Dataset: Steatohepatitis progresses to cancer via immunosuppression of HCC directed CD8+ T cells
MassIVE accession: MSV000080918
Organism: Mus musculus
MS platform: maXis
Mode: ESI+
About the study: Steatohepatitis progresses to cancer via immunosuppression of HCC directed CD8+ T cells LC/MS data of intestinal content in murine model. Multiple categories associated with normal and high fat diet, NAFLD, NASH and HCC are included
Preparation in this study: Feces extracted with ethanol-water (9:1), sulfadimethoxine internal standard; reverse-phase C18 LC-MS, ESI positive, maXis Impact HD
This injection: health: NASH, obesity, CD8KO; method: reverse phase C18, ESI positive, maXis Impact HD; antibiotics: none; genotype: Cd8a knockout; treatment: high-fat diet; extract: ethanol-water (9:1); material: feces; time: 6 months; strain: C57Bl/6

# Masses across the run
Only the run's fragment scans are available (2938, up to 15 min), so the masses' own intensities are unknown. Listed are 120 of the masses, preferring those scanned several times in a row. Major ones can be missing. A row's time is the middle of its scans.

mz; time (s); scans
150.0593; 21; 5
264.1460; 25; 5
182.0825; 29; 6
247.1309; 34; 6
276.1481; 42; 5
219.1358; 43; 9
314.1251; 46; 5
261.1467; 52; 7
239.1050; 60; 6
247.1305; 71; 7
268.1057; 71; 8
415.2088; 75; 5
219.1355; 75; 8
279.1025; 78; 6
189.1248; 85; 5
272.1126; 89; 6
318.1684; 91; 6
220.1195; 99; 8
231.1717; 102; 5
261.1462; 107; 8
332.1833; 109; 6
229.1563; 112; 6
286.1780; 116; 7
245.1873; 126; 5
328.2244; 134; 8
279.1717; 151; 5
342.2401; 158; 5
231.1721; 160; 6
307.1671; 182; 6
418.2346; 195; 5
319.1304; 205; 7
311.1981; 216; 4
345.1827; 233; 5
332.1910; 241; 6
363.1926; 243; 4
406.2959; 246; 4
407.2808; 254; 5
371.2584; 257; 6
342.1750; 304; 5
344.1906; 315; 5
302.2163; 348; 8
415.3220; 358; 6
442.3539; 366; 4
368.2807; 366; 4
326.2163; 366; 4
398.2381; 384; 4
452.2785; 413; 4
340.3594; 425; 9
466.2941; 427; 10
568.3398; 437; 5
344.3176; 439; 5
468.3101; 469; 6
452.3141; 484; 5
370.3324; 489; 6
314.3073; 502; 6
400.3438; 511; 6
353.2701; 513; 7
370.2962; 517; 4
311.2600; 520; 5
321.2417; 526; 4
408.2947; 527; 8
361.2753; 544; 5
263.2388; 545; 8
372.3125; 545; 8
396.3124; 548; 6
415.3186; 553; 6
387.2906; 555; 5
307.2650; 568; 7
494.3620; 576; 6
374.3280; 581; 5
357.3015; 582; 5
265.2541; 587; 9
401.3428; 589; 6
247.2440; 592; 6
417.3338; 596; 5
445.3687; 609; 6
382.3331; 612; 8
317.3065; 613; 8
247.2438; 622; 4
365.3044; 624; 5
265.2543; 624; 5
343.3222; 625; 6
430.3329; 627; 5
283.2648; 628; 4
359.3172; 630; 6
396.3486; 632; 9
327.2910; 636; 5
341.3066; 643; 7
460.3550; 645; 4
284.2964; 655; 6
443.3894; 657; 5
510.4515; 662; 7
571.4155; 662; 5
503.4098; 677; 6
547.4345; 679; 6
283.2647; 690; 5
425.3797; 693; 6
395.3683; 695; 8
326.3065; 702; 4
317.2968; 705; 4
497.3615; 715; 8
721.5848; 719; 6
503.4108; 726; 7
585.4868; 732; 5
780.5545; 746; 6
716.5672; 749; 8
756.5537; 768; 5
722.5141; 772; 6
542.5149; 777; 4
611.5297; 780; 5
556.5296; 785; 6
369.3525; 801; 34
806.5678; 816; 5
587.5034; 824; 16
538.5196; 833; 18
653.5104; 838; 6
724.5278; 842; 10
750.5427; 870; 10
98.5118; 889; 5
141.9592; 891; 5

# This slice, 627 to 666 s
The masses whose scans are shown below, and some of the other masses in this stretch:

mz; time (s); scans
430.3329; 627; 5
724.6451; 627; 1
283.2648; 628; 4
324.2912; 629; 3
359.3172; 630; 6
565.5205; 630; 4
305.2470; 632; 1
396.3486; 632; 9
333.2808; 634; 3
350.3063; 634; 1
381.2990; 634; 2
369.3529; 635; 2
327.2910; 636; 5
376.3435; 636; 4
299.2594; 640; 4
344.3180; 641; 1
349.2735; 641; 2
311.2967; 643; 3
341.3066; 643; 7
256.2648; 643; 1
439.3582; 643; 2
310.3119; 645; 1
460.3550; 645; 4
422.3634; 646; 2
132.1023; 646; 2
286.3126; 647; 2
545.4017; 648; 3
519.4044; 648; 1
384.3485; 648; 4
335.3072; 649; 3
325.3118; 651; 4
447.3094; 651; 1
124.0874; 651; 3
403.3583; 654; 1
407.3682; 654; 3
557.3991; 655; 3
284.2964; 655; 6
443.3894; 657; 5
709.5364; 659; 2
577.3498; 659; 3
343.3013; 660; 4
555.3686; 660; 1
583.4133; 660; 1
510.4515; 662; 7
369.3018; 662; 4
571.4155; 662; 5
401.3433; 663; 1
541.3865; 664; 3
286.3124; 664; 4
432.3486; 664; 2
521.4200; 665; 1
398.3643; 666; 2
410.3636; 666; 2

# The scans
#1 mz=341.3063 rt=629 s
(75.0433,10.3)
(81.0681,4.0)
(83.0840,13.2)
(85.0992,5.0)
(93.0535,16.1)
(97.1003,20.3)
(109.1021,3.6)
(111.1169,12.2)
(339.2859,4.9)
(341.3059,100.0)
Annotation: Likely formula C21H40O3 ([M+H]+, ion C21H41O3+).
Fragment ions: m/z 75.0433 C3H7O2+; m/z 97.1003 C7H13+; m/z 109.1021 C8H13+; m/z 111.1169 C8H15+; m/z 341.3059 C21H41O3+ precursor

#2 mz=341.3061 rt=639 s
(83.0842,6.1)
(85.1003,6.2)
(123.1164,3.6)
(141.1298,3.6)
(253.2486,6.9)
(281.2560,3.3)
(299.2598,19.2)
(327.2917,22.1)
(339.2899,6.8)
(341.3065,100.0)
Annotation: Ion formula C21H41O3+; adduct and structure open.
Fragment ions: m/z 85.1003 C6H13+; m/z 123.1164 C9H15+; m/z 299.2598 C18H35O3+ (C3H6 lost); m/z 327.2917 C20H39O3+ (CH2 lost); m/z 341.3065 C21H41O3+ precursor
Chance of each structure for C21H40O3 [M+H]+: 0.09 Glycidyl stearate, CCCCCCCCCCCCCCCCCC(=O)OCC1CO1; 0.05 17-[(2S,3R)-3-ethyloxiran-2-yl]heptadecanoic acid, CCC1OC1CCCCCCCCCCCCCCCCC(=O)O; 0.86 other

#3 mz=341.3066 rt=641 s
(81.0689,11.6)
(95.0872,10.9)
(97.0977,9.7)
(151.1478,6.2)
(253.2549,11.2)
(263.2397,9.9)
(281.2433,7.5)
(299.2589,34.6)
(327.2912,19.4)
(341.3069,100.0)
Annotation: Best ion formula, uncertain: C21H41O3+.
Fragment ions: m/z 81.0689 C6H9+; m/z 151.1478 C11H19+ (C10H22O3 lost); m/z 253.2549 C17H33O+ (C4H8O2 lost); m/z 299.2589 C18H35O3+ (C3H6 lost); m/z 327.2912 C20H39O3+ (CH2 lost); m/z 341.3069 C21H41O3+ precursor
Chance of each structure for C21H40O3 [M+H]+: 0.05 propan-2-yl 8-(3-octyloxiran-2-yl)octanoate, CCCCCCCCC1OC1CCCCCCCC(=O)OC(C)C; 0.04 Glycidyl stearate, CCCCCCCCCCCCCCCCCC(=O)OCC1CO1; 0.03 propan-2-yl 2-pentadecyloxirane-2-carboxylate, CCCCCCCCCCCCCCCC1(C(=O)OC(C)C)CO1; 0.88 other

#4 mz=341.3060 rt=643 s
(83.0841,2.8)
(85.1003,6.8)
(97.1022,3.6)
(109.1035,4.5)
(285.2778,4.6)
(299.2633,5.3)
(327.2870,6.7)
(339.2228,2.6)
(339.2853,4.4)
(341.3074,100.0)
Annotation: Best ion formula, uncertain: C21H41O3+.

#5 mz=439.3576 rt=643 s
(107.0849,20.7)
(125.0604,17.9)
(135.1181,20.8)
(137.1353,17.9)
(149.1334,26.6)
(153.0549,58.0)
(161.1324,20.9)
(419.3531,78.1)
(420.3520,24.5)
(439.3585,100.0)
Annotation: Best ion formula, uncertain: C30H47O2+.

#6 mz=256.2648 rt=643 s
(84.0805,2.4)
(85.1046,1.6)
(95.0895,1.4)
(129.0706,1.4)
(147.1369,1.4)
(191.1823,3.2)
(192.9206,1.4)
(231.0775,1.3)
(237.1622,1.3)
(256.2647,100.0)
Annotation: Likely formula C16H33NO ([M+H]+, ion C16H34NO+).

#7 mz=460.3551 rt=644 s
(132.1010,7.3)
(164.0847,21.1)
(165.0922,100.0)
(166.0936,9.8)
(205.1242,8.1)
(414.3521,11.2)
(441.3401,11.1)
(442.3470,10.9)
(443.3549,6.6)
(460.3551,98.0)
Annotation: Formula candidates: C27H46N3O3+ 0.64; C25H51NO4P+ 0.35. Top candidate: [M+H]+ of C27H45N3O3. Under C27H46N3O3+: peaks explained: 442.3470 C27H44N3O2+, 205.1242 C13H17O2+, 165.0922 C10H13O2+, 132.1010 C6H14NO2+. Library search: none.

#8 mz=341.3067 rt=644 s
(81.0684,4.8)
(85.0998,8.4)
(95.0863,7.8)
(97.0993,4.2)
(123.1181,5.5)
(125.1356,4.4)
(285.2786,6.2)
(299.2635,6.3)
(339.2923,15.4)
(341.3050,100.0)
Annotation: Best ion formula, uncertain: C21H41O3+. A better scan would help confirm this.

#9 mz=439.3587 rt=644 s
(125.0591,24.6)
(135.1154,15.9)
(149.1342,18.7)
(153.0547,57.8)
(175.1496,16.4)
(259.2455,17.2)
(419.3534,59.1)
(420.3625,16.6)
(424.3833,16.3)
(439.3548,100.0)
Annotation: Best ion formula, uncertain: C30H47O2+.

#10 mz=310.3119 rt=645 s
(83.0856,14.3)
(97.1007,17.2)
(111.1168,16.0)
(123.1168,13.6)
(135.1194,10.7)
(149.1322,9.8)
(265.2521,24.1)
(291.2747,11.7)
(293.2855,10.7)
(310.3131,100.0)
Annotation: Likely formula C20H39NO ([M+H]+, ion C20H40NO+).

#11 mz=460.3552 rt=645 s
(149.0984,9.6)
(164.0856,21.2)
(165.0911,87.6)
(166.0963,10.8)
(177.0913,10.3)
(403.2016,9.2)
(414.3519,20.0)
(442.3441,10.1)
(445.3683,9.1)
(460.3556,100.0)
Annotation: Losses from the precursor: H2O to 442.3441. Formula candidates: C27H46N3O3+ 0.76. Top candidate: [M+H]+ of C27H45N3O3. Under C27H46N3O3+: fragment formulas: 442.3441 C27H44N3O2+, 414.3519 C26H44N3O+, 177.0913 C11H13O2+, 165.0911 C10H13O2+. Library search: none.

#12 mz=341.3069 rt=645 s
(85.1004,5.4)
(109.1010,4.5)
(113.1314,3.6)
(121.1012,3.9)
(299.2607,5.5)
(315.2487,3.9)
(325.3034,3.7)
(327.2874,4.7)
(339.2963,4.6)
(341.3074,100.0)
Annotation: Best ion formula, uncertain: C21H41O3+.

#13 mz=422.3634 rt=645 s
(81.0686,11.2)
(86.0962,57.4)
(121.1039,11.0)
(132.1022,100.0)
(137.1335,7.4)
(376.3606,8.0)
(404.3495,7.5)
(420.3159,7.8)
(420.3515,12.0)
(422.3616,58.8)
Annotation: Formula candidates: C26H48NO3+ 0.94. Top candidate: [M+H]+ of C26H47NO3. Under C26H48NO3+: assigned product ions: 376.3606 C25H46NO+, 137.1335 C10H17+, 132.1022 C6H14NO2+, 86.0962 C5H12N+. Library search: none.

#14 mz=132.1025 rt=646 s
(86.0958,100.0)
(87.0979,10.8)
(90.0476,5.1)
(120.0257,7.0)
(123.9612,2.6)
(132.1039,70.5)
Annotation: Losses from the precursor: CH2O2 to 86.0958. Low-mass fragments fit 86.0958 C5H12N+. Often a marker: 86.0958 (leucine or isoleucine immonium); isomers are possible. Formula candidates: C6H14NO2+ 0.33. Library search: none.

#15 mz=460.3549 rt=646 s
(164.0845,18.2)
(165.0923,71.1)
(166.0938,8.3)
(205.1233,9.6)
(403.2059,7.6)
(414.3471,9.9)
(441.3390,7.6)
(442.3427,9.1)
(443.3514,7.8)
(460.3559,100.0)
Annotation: Losses from the precursor: H2O to 442.3427, CH2O2 to 414.3471. Formula candidates: C27H46N3O3+ 0.78; C25H51NO4P+ 0.21. Top candidate: [M+H]+ of C27H45N3O3. Under C27H46N3O3+: fragment formulas: 442.3427 C27H44N3O2+, 414.3471 C26H44N3O+, 205.1233 C13H17O2+, 165.0923 C10H13O2+. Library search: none.

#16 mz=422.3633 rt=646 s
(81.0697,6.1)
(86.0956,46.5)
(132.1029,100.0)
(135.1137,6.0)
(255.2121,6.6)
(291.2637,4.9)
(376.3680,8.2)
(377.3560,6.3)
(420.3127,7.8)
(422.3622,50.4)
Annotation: Tentatively the lipid FA 20:2 amide of leucine (C26H47NO3, [M+H]+).
Fragment ions: m/z 81.0697 C6H9+; m/z 86.0956 C5H12N+; m/z 132.1029 C6H14NO2+; m/z 422.3622 C26H48NO3+ precursor

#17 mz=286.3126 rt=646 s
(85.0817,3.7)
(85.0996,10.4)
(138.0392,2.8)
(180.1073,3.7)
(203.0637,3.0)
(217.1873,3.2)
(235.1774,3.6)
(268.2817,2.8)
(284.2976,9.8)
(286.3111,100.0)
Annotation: Best ion formula, uncertain: C18H40NO+. A better scan would help confirm this.

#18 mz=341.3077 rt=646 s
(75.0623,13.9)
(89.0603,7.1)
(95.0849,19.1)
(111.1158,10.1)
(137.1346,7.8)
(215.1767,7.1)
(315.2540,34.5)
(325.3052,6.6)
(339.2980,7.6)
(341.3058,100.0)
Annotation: Best ion formula, uncertain: C21H41O3+. A better scan would help confirm this.

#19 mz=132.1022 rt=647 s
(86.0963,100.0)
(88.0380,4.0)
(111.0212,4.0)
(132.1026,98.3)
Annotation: Ion formula C6H14NO2+; adduct and structure open. Class: Carboxylic acids and derivatives. Possibly formed in the source.
Fragment ions: m/z 86.0963 C5H12N+ (CH2O2 lost); m/z 132.1026 C6H14NO2+ precursor

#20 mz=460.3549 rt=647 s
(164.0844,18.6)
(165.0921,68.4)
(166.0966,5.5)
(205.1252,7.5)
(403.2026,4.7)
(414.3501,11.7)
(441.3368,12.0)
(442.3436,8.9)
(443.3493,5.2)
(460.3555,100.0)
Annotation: Losses from the precursor: H2O to 442.3436, CH2O2 to 414.3501. Formula candidates: C27H46N3O3+ 0.80. Top candidate: [M+H]+ of C27H45N3O3. Under C27H46N3O3+: peaks explained: 442.3436 C27H44N3O2+, 414.3501 C26H44N3O+, 165.0921 C10H13O2+. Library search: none.

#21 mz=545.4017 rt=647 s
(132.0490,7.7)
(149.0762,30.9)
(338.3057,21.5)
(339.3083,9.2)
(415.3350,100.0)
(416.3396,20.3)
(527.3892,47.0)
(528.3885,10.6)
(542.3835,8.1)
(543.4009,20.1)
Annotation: Likely formula C29H56N2O5S ([M+H]+, ion C29H57N2O5S+). Class: Fatty Acyls.
Fragment ions: m/z 132.0490 C5H10NOS+; m/z 338.3057 C21H40NO2+; m/z 527.3892 C29H55N2O4S+ (H2O lost)
Chance of each structure for C29H56N2O5S [M+H]+: 0.17 CCCCCCCCCCCCCCCCCC(=O)SCCNC(=O)CCNC(=O)C(O)C(C)(C)CO (in silico); 0.83 other

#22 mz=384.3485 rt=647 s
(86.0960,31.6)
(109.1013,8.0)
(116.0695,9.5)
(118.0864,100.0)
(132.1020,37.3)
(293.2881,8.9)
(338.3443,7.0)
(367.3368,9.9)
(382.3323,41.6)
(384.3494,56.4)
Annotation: [M+H]+ of C23H45NO3; a weak lead is N-Stearoyl valine, CCCCCCCCCCCCCCCCCC(=O)NC(C(=O)O)C(C)C or something close to it. Class: Carboxylic acids and derivatives.
Fragment ions: m/z 86.0960 C5H12N+; m/z 109.1013 C8H13+; m/z 118.0864 C5H12NO2+; m/z 132.1020 C6H14NO2+; m/z 338.3443 C22H44NO+ (CH2O2 lost); m/z 384.3494 C23H46NO3+ precursor

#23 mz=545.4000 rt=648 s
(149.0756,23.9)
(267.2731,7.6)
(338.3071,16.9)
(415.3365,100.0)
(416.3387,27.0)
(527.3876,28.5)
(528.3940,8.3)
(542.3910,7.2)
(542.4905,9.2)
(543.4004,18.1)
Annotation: Likely formula C29H56N2O5S ([M+H]+, ion C29H57N2O5S+). Class: Fatty Acyls.
Fragment ions: m/z 149.0756 C5H13N2OS+; m/z 338.3071 C21H40NO2+; m/z 415.3365 C23H47N2O2S+ (C6H10O3 lost); m/z 527.3876 C29H55N2O4S+ (H2O lost)
Chance of each structure for C29H56N2O5S [M+H]+: 0.17 CCCCCCCCCCCCCCCCCC(=O)SCCNC(=O)CCNC(=O)C(O)C(C)(C)CO (in silico); 0.83 other

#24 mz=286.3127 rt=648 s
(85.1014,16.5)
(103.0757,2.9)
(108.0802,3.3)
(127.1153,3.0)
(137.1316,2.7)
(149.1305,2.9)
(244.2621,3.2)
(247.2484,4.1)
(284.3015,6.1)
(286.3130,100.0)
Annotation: Best ion formula, uncertain: C18H40NO+. A better scan would help confirm this.

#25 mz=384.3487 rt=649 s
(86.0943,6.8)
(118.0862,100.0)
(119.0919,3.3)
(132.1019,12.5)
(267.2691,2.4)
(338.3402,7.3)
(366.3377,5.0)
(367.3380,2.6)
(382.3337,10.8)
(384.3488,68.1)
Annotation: [M+H]+ of C23H45NO3; probably N-Stearoyl valine, CCCCCCCCCCCCCCCCCC(=O)NC(C(=O)O)C(C)C or a near isomer. Class: Carboxylic acids and derivatives.
Fragment ions: m/z 118.0862 C5H12NO2+; m/z 132.1019 C6H14NO2+; m/z 338.3402 C22H44NO+ (CH2O2 lost); m/z 366.3377 C23H44NO2+ (H2O lost); m/z 384.3488 C23H46NO3+ precursor
Chance of each structure for C23H45NO3 [M+H]+: 0.18 N-Stearoyl valine, CCCCCCCCCCCCCCCCCC(=O)NC(C(=O)O)C(C)C; 0.82 other

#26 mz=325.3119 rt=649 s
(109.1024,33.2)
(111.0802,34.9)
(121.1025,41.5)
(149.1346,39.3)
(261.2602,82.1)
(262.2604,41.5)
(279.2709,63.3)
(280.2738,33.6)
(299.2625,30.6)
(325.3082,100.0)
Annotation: Best ion formula, uncertain: C21H41O2+.

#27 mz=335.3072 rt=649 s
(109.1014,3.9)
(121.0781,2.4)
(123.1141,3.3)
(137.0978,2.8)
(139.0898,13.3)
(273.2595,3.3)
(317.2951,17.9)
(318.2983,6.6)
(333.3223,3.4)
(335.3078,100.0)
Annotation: Best ion formula, uncertain: C21H39N2O+.

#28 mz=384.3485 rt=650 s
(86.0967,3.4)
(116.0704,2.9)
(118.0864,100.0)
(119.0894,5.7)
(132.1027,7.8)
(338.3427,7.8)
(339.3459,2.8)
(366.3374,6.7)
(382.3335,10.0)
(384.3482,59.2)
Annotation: [M+H]+ of C23H45NO3; probably N-Stearoyl valine, CCCCCCCCCCCCCCCCCC(=O)NC(C(=O)O)C(C)C or a near isomer. Class: Carboxylic acids and derivatives.
Fragment ions: m/z 118.0864 C5H12NO2+; m/z 132.1027 C6H14NO2+; m/z 338.3427 C22H44NO+ (CH2O2 lost); m/z 366.3374 C23H44NO2+ (H2O lost); m/z 384.3482 C23H46NO3+ precursor
Chance of each structure for C23H45NO3 [M+H]+: 0.19 N-Stearoyl valine, CCCCCCCCCCCCCCCCCC(=O)NC(C(=O)O)C(C)C; 0.81 other

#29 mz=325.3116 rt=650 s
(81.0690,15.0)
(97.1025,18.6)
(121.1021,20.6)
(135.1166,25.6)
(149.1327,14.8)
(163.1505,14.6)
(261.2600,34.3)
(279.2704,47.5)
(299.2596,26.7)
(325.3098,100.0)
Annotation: Probably FA 19:1 ethyl ester, C21H40O2, as [M+H]+.
Fragment ions: m/z 81.0690 C6H9+; m/z 97.1025 C7H13+; m/z 121.1021 C9H13+; m/z 135.1166 C10H15+; m/z 149.1327 C11H17+; m/z 261.2600 C19H33+; m/z 279.2704 C19H35O+ (C2H6O lost); m/z 325.3098 C21H41O2+ precursor

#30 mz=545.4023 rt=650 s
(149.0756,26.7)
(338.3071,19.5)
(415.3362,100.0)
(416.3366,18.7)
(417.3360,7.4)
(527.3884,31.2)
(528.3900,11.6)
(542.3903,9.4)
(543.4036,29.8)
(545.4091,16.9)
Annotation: Likely formula C29H56N2O5S ([M+H]+, ion C29H57N2O5S+). Class: Fatty Acyls.
Fragment ions: m/z 149.0756 C5H13N2OS+; m/z 338.3071 C21H40NO2+; m/z 415.3362 C23H47N2O2S+ (C6H10O3 lost); m/z 527.3884 C29H55N2O4S+ (H2O lost)
Chance of each structure for C29H56N2O5S [M+H]+: 0.17 CCCCCCCCCCCCCCCCCC(=O)SCCNC(=O)CCNC(=O)C(O)C(C)(C)CO (in silico); 0.83 other

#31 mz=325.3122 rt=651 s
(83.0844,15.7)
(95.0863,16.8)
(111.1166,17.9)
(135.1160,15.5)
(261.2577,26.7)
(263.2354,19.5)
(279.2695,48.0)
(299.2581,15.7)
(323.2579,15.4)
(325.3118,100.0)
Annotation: Probably FA 19:1 ethyl ester, C21H40O2, as [M+H]+.

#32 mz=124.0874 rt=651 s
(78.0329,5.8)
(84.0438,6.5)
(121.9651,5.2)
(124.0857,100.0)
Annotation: Best ion formula, uncertain: C6H10N3+.

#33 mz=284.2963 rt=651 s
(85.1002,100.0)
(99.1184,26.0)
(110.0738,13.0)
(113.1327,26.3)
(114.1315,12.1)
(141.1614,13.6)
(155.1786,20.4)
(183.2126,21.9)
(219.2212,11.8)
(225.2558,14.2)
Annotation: Best ion formula, uncertain: C18H38NO+. A better scan would help confirm this.
Fragment ions: m/z 85.1002 C6H13+ (C12H25NO lost); m/z 113.1327 C8H17+ (C10H21NO lost); m/z 155.1786 C11H23+ (C7H15NO lost)

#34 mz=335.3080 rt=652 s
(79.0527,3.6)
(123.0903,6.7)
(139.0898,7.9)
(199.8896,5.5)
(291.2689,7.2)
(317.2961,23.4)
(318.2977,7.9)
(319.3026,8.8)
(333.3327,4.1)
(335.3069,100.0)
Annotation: Best ion formula, uncertain: C21H39N2O+. A better scan would help confirm this.

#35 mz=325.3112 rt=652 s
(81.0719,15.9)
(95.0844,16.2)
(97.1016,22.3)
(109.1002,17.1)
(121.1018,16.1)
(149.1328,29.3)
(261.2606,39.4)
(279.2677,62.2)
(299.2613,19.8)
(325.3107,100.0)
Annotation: Probably FA 19:1 ethyl ester, C21H40O2, as [M+H]+.

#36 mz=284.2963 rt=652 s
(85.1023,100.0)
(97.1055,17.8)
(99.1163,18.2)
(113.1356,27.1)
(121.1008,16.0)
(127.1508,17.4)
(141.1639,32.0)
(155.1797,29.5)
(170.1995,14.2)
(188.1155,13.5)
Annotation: Ion formula C18H38NO+; adduct and structure open.
Fragment ions: m/z 85.1023 C6H13+ (C12H25NO lost); m/z 99.1163 C7H15+ (C11H23NO lost); m/z 121.1008 C9H13+; m/z 141.1639 C10H21+ (C8H17NO lost); m/z 155.1797 C11H23+ (C7H15NO lost)

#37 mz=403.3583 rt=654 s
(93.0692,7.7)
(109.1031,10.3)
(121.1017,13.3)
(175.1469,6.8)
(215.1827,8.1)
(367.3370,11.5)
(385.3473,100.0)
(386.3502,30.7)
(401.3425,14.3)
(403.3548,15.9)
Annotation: Likely formula C27H46O2 ([M+H]+, ion C27H47O2+). Class: Steroids and steroid derivatives.
Fragment ions: m/z 93.0692 C7H9+; m/z 121.1017 C9H13+; m/z 367.3370 C27H43+ (2 H2O lost); m/z 385.3473 C27H45O+ (H2O lost); m/z 403.3548 C27H47O2+ precursor
Chance of each structure for C27H46O2 [M+H]+: 0.26 26-hydroxycholesterol, CC(CO)CCCC(C)C1CCC2C3CC=C4CC(O)CCC4(C)C3CCC12C; 0.13 25-Hydroxycholesterol, CC(CCCC(C)(C)O)C1CCC2C3CC=C4CC(O)CCC4(C)C3CCC12C; 0.07 CC(C)CCCC(C)C1CCC2C3CC4OC45CC(O)CCC5(C)C3CCC12C; 0.07 CC(C)CCCC(C)C1CCC2C3CC4OC45CCCC(O)C5(C)C3CCC12C; 0.47 other

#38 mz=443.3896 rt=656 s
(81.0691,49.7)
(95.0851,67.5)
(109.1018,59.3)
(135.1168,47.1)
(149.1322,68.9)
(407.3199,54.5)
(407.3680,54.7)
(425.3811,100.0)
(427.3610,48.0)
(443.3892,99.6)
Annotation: Ion formula C30H51O2+; adduct and structure open.
Fragment ions: m/z 81.0691 C6H9+; m/z 95.0851 C7H11+; m/z 109.1018 C8H13+; m/z 135.1168 C10H15+; m/z 149.1322 C11H17+; m/z 407.3680 C30H47+ (2 H2O lost); m/z 425.3811 C30H49O+ (H2O lost); m/z 427.3610 C29H47O2+ (CH4 lost); m/z 443.3892 C30H51O2+ precursor

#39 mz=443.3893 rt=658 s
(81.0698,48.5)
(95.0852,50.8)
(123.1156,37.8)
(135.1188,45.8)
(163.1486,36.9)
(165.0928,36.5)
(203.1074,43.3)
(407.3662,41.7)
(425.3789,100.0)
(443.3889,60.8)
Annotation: Ion formula C30H51O2+; adduct and structure open. Class: Prenol lipids.
Fragment ions: m/z 81.0698 C6H9+; m/z 95.0852 C7H11+; m/z 163.1486 C12H19+; m/z 203.1074 C13H15O2+; m/z 407.3662 C30H47+ (2 H2O lost); m/z 425.3789 C30H49O+ (H2O lost); m/z 443.3889 C30H51O2+ precursor

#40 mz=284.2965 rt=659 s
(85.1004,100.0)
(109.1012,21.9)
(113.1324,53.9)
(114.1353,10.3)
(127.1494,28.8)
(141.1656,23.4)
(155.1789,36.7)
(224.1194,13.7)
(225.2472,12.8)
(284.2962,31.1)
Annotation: Ion formula C18H38NO+; adduct and structure open.
Fragment ions: m/z 85.1004 C6H13+ (C12H25NO lost); m/z 109.1012 C8H13+; m/z 113.1324 C8H17+ (C10H21NO lost); m/z 127.1494 C9H19+ (C9H19NO lost); m/z 155.1789 C11H23+ (C7H15NO lost); m/z 284.2962 C18H38NO+ precursor

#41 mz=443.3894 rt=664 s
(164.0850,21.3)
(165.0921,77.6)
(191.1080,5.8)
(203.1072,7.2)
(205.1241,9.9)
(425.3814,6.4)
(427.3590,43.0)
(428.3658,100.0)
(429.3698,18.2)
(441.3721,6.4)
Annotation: Ion formula C30H51O2+; adduct and structure open. Class: Prenol lipids.
Fragment ions: m/z 165.0921 C10H13O2+; m/z 191.1080 C12H15O2+; m/z 203.1072 C13H15O2+; m/z 205.1241 C13H17O2+; m/z 425.3814 C30H49O+ (H2O lost); m/z 427.3590 C29H47O2+ (CH4 lost); m/z 428.3658 C29H48O2+•

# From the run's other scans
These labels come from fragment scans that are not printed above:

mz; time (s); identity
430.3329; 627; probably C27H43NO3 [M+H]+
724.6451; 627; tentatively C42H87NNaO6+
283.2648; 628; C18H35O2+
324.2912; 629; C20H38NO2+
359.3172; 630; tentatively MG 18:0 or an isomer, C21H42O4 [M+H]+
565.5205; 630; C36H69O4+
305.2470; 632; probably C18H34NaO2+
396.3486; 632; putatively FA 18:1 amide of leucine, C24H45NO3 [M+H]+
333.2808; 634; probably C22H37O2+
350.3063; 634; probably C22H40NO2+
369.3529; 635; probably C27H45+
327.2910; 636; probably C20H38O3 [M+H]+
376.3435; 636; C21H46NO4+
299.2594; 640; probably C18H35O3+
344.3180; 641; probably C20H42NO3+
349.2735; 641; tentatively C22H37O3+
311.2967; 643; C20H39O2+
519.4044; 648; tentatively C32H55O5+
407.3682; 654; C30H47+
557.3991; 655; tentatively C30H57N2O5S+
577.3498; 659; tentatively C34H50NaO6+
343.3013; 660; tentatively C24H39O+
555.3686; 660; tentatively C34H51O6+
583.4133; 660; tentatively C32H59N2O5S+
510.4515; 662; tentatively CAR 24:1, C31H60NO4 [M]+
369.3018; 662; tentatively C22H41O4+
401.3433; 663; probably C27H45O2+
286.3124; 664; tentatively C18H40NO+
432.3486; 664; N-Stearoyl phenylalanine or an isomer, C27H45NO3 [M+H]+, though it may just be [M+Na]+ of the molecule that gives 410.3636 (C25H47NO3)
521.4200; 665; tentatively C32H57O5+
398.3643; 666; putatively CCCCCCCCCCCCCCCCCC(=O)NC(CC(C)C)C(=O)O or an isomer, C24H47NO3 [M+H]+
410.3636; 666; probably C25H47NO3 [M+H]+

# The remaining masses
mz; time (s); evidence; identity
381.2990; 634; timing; probably [M+Na]+ of the molecule that gives 359.3172 (tentatively MG 18:0 or an isomer)
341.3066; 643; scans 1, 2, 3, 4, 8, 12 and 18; probably C21H40O3 [M+H]+
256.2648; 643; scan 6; probably C16H33NO [M+H]+
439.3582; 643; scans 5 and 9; tentatively C30H47O2+
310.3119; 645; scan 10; probably C20H39NO [M+H]+
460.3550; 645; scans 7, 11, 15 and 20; no label
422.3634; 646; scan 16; tentatively FA 20:2 amide of leucine, C26H47NO3 [M+H]+
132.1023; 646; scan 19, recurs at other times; C6H14NO2+ (perhaps background, or a peak's tail)
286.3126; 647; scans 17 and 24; tentatively C18H40NO+
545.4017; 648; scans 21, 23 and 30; probably C29H56N2O5S [M+H]+
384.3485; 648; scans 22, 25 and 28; likely N-Stearoyl valine or an isomer, C23H45NO3 [M+H]+
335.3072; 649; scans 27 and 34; tentatively C21H39N2O+
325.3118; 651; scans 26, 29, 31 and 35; likely FA 19:1 ethyl ester, C21H40O2 [M+H]+
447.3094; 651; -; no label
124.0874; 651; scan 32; tentatively C6H10N3+
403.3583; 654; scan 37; probably C27H46O2 [M+H]+
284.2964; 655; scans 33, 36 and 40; tentatively C18H38NO+
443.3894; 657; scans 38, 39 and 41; C30H51O2+
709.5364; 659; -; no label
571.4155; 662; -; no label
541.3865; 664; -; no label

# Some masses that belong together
- At 630 s, 2 masses probably come from one molecule, tentatively MG 18:0 or an isomer (C21H42O4): 359.3172 [M+H]+ and 381.2990 [M+Na]+.